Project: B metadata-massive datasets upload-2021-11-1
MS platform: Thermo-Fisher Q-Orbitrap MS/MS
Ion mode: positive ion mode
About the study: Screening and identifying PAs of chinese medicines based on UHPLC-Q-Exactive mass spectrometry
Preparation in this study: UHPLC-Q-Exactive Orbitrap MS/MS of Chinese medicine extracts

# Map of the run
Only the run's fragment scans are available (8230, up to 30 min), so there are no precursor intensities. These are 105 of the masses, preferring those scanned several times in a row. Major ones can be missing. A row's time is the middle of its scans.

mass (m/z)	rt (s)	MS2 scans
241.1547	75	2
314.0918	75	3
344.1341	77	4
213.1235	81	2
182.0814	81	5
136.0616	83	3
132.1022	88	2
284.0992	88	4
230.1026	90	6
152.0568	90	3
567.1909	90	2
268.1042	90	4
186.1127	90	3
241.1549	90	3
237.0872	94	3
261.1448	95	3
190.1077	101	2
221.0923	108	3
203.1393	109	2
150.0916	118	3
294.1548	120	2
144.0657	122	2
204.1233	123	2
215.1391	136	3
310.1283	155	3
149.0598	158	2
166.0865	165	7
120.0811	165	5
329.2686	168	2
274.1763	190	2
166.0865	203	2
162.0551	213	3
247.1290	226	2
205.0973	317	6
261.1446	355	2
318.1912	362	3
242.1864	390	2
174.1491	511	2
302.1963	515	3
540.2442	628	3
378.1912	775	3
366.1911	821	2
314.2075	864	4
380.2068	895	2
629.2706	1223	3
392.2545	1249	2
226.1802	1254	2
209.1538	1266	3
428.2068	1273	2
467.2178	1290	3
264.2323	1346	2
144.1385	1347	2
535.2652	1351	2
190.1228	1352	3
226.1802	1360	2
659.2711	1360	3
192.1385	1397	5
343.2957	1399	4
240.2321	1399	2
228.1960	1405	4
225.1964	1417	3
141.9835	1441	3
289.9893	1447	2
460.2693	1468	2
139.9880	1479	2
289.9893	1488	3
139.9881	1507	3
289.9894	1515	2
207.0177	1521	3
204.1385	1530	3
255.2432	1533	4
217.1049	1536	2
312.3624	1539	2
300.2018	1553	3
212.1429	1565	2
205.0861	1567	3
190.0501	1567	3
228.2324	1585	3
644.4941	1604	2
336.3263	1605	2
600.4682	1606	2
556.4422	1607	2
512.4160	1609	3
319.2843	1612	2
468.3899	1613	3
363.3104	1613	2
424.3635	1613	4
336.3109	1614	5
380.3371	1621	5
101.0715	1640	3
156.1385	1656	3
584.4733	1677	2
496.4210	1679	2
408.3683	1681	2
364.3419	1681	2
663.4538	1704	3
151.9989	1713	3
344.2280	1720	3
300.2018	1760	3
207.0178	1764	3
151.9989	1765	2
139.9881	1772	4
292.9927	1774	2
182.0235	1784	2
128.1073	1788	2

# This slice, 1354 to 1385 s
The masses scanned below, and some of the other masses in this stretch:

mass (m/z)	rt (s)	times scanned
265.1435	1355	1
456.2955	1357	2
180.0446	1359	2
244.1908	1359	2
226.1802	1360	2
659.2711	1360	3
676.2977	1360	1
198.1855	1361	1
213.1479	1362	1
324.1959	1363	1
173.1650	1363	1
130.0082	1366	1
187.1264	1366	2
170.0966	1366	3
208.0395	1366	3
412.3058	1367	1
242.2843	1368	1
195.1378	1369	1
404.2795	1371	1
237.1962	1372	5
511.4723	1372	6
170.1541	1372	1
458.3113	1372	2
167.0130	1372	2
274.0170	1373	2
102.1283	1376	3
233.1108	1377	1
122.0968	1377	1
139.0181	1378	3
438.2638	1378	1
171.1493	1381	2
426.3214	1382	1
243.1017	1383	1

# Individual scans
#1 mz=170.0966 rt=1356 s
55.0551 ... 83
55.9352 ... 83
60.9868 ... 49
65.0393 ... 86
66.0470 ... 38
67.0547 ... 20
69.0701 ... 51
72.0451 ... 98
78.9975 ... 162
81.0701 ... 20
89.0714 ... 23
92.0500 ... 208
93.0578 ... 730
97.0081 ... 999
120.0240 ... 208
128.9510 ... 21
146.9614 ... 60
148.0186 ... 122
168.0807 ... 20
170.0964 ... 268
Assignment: Ion formula C12H12N+; adduct and structure open.

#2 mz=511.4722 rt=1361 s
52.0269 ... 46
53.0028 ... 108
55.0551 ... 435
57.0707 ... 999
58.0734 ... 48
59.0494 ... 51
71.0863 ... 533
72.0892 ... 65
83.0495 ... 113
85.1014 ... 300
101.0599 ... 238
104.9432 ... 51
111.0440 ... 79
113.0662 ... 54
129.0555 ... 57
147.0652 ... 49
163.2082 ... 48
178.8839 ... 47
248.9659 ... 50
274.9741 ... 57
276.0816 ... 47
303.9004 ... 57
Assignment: Best ion formula, uncertain: C32H63O4+.
Peaks: 53.0028 C3HO+ | 55.0551 C4H7+ | 57.0707 C4H9+ | 59.0494 C3H7O+ | 71.0863 C5H11+ | 83.0495 C5H7O+ | 85.1014 C6H13+ | 101.0599 C5H9O2+ | 111.0440 C6H7O2+ | 129.0555 C6H9O3+ | 147.0652 C6H11O4+

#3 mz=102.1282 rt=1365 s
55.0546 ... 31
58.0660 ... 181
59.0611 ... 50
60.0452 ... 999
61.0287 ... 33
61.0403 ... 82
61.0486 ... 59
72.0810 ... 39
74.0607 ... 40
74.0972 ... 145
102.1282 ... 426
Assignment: Ion formula C6H16N+; adduct and structure open. Much of the strong signal is not assigned to this ion.

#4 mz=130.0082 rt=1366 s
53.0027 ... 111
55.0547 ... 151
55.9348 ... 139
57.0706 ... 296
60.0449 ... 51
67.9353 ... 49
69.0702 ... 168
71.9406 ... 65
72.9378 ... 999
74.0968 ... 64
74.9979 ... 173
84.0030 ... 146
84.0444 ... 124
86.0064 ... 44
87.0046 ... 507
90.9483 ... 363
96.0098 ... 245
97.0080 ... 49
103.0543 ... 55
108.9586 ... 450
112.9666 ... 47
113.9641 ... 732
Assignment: Neutral losses: CH2O2 to 84.0030.

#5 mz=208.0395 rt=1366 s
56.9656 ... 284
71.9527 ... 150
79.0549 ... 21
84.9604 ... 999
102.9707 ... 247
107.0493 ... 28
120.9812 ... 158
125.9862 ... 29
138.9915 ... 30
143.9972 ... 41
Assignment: Reads as inorganic or metal-containing ion.

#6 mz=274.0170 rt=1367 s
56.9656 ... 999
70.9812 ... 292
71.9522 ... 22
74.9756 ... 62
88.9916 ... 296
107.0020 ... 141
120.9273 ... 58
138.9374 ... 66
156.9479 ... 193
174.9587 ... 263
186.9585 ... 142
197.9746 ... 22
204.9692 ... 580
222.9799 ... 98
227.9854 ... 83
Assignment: Reads as inorganic or metal-containing ion.

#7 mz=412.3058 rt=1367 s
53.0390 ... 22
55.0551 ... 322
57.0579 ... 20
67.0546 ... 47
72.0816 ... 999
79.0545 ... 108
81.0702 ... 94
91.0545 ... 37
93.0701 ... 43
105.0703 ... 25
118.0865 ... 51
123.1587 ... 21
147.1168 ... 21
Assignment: Likely formula C23H41NO5 ([M+H]+, ion C23H42NO5+).
Peaks: 55.0551 C4H7+ | 67.0546 C5H7+ | 72.0816 C4H10N+ | 79.0545 C6H7+ | 81.0702 C6H9+ | 93.0701 C7H9+ | 118.0865 C5H12NO2+

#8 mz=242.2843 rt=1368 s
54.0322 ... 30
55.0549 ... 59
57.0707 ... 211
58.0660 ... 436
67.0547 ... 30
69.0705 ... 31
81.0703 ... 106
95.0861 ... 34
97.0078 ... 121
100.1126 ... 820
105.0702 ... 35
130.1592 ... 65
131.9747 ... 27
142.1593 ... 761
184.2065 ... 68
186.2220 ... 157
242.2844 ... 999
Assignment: Tentatively Tetrabutylammonium, CCCC[N+](CCCC)(CCCC)CCCC (C16H36N, [M]+).
Peaks: 55.0549 C4H7+ | 57.0707 C4H9+ | 58.0660 C3H8N+ | 100.1126 C6H14N+ | 130.1592 C8H20N+ | 142.1593 C9H20N+ | 184.2065 C12H26N+ (C4H10 lost) | 186.2220 C12H28N+ (C4H8 lost) | 242.2844 C16H36N+ (precursor)
Possible structures for C16H36N [M]+ (probability): Tetrabutylammonium, CCCC[N+](CCCC)(CCCC)CCCC (0.57) | other (0.43)

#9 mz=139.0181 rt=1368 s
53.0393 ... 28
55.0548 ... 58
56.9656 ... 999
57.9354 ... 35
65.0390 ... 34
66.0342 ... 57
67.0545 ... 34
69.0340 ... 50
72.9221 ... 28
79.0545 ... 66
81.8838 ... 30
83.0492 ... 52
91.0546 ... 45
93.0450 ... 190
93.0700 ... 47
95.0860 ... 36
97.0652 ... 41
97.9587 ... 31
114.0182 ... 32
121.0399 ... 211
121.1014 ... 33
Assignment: Low-mass fragments fit 66.0342 C4H4N+, 55.0548 C4H7+.

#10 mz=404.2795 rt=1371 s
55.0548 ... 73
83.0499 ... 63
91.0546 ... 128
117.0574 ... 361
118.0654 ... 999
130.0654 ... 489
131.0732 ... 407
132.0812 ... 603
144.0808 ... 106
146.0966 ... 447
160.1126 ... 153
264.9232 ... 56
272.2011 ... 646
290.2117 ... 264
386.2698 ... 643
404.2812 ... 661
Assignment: Likely formula C24H37NO4 ([M+H]+, ion C24H38NO4+).
Peaks: 55.0548 C4H7+ | 83.0499 C5H7O+ | 91.0546 C7H7+ | 117.0574 C8H7N+• | 118.0654 C8H8N+ | 130.0654 C9H8N+ | 131.0732 C9H9N+• | 132.0812 C9H10N+ | 144.0808 C10H10N+ | 146.0966 C10H12N+ | 160.1126 C11H14N+ | 272.2011 C18H26NO+ | 290.2117 C18H28NO2+ | 386.2698 C24H36NO3+ (H2O lost) | 404.2812 C24H38NO4+ (precursor)

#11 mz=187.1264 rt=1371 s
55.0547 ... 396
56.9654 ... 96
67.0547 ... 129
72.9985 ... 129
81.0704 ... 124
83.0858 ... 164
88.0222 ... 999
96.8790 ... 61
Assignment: [M+H]+ of C9H18N2S, probably 3-cyclohexyl-1,1-dimethylthiourea, CN(C)C(=S)NC1CCCCC1.
Peaks: 55.0547 C4H7+ | 67.0547 C5H7+ | 81.0704 C6H9+ | 83.0858 C6H11+ (piece *C1CCCCC1) | 88.0222 C3H6NS+ (C6H13N lost)
Possible structures for C9H18N2S [M+H]+ (probability): 3-cyclohexyl-1,1-dimethylthiourea, CN(C)C(=S)NC1CCCCC1 (0.74) | other (0.26)

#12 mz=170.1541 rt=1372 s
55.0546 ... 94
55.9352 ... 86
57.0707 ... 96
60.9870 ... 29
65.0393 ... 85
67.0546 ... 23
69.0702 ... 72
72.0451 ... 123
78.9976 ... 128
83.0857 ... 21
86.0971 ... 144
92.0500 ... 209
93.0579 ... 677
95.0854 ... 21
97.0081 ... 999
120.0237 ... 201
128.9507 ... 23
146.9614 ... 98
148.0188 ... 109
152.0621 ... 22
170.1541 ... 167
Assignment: Best ion formula, uncertain: C10H20NO+.

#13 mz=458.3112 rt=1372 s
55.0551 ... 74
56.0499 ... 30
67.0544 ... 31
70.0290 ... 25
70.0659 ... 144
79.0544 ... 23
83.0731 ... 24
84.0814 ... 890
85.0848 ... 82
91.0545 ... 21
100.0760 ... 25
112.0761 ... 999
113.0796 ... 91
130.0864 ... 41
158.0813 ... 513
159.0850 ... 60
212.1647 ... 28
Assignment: Formula candidates: C24H44NO7+ 0.62. Assuming C24H44NO7+: fragments: 158.0813 C7H12NO3+, 55.0551 C4H7+.

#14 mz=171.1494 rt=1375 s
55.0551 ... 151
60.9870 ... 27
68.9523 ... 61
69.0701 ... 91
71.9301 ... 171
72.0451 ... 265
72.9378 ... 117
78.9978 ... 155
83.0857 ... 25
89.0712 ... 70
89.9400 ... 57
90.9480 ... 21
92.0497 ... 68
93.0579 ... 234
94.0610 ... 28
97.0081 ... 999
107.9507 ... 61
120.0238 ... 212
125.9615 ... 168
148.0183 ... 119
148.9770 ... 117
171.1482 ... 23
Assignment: Best ion formula, uncertain: C9H19N2O+. The call may need more than this one scan. Much of the strong signal is not assigned to this ion.

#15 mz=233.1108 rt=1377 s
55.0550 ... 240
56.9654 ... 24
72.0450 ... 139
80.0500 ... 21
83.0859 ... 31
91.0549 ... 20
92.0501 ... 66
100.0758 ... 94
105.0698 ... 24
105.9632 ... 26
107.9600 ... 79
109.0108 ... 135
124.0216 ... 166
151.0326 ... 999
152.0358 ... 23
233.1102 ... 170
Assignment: [M+H]+ of C13H16N2S, probably N-Cyclohexyl-1,3-benzothiazol-2-amine, c1ccc2sc(NC3CCCCC3)nc2c1. Likely class: Benzothiazoles.
Peaks: 55.0550 C4H7+ | 92.0501 C6H6N+ | 109.0108 C6H5S+ | 124.0216 C6H6NS+ | 151.0326 C7H7N2S+ (piece *Nc1nc2ccccc2s1) | 233.1102 C13H17N2S+ (precursor)
Possible structures for C13H16N2S [M+H]+ (probability): N-Cyclohexyl-1,3-benzothiazol-2-amine, c1ccc2sc(NC3CCCCC3)nc2c1 (0.75) | other (0.25)

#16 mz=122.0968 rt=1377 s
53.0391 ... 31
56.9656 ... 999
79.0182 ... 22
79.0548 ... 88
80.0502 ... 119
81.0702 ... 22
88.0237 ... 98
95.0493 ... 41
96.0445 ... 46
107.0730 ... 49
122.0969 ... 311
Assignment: Best ion formula, uncertain: C8H12N+. A better scan would help confirm this. Much of the strong signal is not assigned to this ion.

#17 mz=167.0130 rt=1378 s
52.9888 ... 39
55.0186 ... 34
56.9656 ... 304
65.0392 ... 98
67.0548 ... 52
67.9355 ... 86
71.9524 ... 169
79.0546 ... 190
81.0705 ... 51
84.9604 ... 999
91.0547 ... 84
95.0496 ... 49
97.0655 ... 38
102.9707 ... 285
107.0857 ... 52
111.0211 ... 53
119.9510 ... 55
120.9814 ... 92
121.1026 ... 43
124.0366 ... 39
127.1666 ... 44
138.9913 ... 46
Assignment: Probably not a sample metabolite as such: calcium adduct ion, CaC5H7N2O2+.

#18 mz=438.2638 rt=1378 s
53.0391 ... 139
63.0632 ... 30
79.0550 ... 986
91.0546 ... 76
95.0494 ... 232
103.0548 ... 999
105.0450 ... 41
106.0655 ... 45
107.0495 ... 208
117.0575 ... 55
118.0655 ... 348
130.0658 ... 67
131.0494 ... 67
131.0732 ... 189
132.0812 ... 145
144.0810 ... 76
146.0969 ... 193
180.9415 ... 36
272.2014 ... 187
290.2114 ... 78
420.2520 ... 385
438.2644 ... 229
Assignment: Best ion formula, uncertain: C27H36NO4+.
Peaks: 53.0391 C4H5+ | 79.0550 C6H7+ | 91.0546 C7H7+ | 95.0494 C6H7O+ | 103.0548 C8H7+ | 106.0655 C7H8N+ | 107.0495 C7H7O+ | 118.0655 C8H8N+ | 130.0658 C9H8N+ | 131.0494 C9H7O+ | 131.0732 C9H9N+• | 132.0812 C9H10N+ | 144.0810 C10H10N+ | 146.0969 C10H12N+ | 272.2014 C18H26NO+ | 290.2114 C18H28NO2+ | 438.2644 C27H36NO4+ (precursor)

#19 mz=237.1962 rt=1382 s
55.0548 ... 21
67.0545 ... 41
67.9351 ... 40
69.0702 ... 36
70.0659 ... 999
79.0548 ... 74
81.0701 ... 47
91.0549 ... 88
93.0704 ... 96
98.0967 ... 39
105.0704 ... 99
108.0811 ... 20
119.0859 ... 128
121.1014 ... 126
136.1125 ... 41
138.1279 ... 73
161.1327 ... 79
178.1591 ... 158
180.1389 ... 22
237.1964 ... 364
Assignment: Likely formula C14H24N2O ([M+H]+, ion C14H25N2O+).
Peaks: 67.0545 C5H7+ | 70.0659 C4H8N+ | 79.0548 C6H7+ | 81.0701 C6H9+ | 91.0549 C7H7+ | 93.0704 C7H9+ | 105.0704 C8H9+ | 119.0859 C9H11+ | 121.1014 C9H13+ | 136.1125 C9H14N+ | 138.1279 C9H16N+ (C5H9NO lost) | 161.1327 C12H17+ (C2H8N2O lost) | 178.1591 C12H20N+ (C2H5NO lost) | 237.1964 C14H25N2O+ (precursor)

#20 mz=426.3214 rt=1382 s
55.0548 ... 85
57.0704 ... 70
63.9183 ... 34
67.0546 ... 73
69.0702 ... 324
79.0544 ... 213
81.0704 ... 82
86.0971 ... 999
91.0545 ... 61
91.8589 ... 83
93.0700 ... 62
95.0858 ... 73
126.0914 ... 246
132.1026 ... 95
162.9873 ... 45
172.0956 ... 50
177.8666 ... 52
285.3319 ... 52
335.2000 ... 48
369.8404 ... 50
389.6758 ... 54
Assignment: Likely formula C24H43NO5 ([M+H]+, ion C24H44NO5+).
Peaks: 55.0548 C4H7+ | 57.0704 C4H9+ | 67.0546 C5H7+ | 69.0702 C5H9+ | 79.0544 C6H7+ | 81.0704 C6H9+ | 86.0971 C5H12N+ | 91.0545 C7H7+ | 93.0700 C7H9+ | 95.0858 C7H11+ | 126.0914 C7H12NO+ | 132.1026 C6H14NO2+

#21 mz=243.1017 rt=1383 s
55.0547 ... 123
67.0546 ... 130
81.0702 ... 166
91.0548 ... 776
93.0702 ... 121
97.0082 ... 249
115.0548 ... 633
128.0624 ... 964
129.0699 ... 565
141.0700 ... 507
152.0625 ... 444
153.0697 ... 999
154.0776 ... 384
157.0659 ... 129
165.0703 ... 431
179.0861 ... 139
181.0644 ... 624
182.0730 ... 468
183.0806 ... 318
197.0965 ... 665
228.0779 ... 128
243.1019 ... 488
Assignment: Ion formula C15H15O3+; adduct and structure open.
Peaks: 55.0547 C4H7+ | 67.0546 C5H7+ | 81.0702 C6H9+ | 91.0548 C7H7+ | 93.0702 C7H9+ | 115.0548 C9H7+ | 128.0624 C10H8+• | 129.0699 C10H9+ | 141.0700 C11H9+ | 152.0625 C12H8+• | 153.0697 C12H9+ (C3H6O3 lost) | 154.0776 C12H10+• | 157.0659 C11H9O+ (C4H6O2 lost) | 165.0703 C13H9+ (C2H6O3 lost) | 179.0861 C14H11+ (CH2O2 + H2O lost) | 181.0644 C13H9O+ (C2H6O2 lost) | 182.0730 C13H10O+• | 183.0806 C13H11O+ (C2H4O2 lost) | 197.0965 C14H13O+ (CH2O2 lost) | 228.0779 C14H12O3+• | 243.1019 C15H15O3+ (precursor)

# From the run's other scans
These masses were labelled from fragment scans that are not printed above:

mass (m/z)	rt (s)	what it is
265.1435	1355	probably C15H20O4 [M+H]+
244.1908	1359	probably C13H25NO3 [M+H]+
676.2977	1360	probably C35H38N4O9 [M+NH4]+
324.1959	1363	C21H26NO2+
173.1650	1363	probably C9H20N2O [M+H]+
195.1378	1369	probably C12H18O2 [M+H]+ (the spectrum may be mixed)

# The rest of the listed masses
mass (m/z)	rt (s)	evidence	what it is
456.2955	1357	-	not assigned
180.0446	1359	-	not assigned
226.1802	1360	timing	probably [M+H-H2O]+ of the molecule that gives 244.1908 (C13H25NO3)
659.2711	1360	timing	probably [M+H]+ of the molecule that gives 676.2977 (C35H38N4O9)
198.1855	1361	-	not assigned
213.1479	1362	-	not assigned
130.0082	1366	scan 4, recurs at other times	not assigned (perhaps background, or a peak's tail)
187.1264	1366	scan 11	likely 3-cyclohexyl-1,1-dimethylthiourea, C9H18N2S [M+H]+
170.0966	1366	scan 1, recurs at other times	probably C12H12N+ (perhaps background, or a peak's tail)
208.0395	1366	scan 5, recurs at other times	probably an inorganic or metal-containing ion (perhaps background, or a peak's tail)
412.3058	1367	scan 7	probably C23H41NO5 [M+H]+
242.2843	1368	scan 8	tentatively Tetrabutylammonium, C16H36N [M]+, usually a lab contaminant
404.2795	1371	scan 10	probably C24H37NO4 [M+H]+
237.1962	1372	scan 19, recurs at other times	probably C14H24N2O [M+H]+ (perhaps background, or a peak's tail)
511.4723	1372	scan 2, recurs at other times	tentatively C32H63O4+ (perhaps background, or a peak's tail)
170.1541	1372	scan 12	tentatively C10H20NO+
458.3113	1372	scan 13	not assigned
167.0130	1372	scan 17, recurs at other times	probably a calcium adduct ion (perhaps background, or a peak's tail)
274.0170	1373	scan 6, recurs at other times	probably an inorganic or metal-containing ion (perhaps background, or a peak's tail)
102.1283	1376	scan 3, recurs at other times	probably C6H16N+ (the spectrum may be mixed) (perhaps background, or a peak's tail)
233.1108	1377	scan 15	likely N-Cyclohexyl-1,3-benzothiazol-2-amine, C13H16N2S [M+H]+, usually a lab contaminant
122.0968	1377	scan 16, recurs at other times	tentatively C8H12N+ (the spectrum may be mixed) (perhaps background, or a peak's tail)
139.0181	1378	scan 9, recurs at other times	not assigned (perhaps background, or a peak's tail)
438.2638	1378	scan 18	tentatively C27H36NO4+
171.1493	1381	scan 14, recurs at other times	tentatively C9H19N2O+ (the spectrum may be mixed) (perhaps background, or a peak's tail)
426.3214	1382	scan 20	probably C24H43NO5 [M+H]+
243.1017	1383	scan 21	C15H15O3+

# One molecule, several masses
- At 1359 s, 2 masses probably come from one molecule, C13H25NO3: 244.1908 [M+H]+ and 226.1802 [M+H-H2O]+.
- At 1360 s, 2 masses probably come from one molecule, C35H38N4O9: 676.2977 [M+NH4]+ and 659.2711 [M+H]+.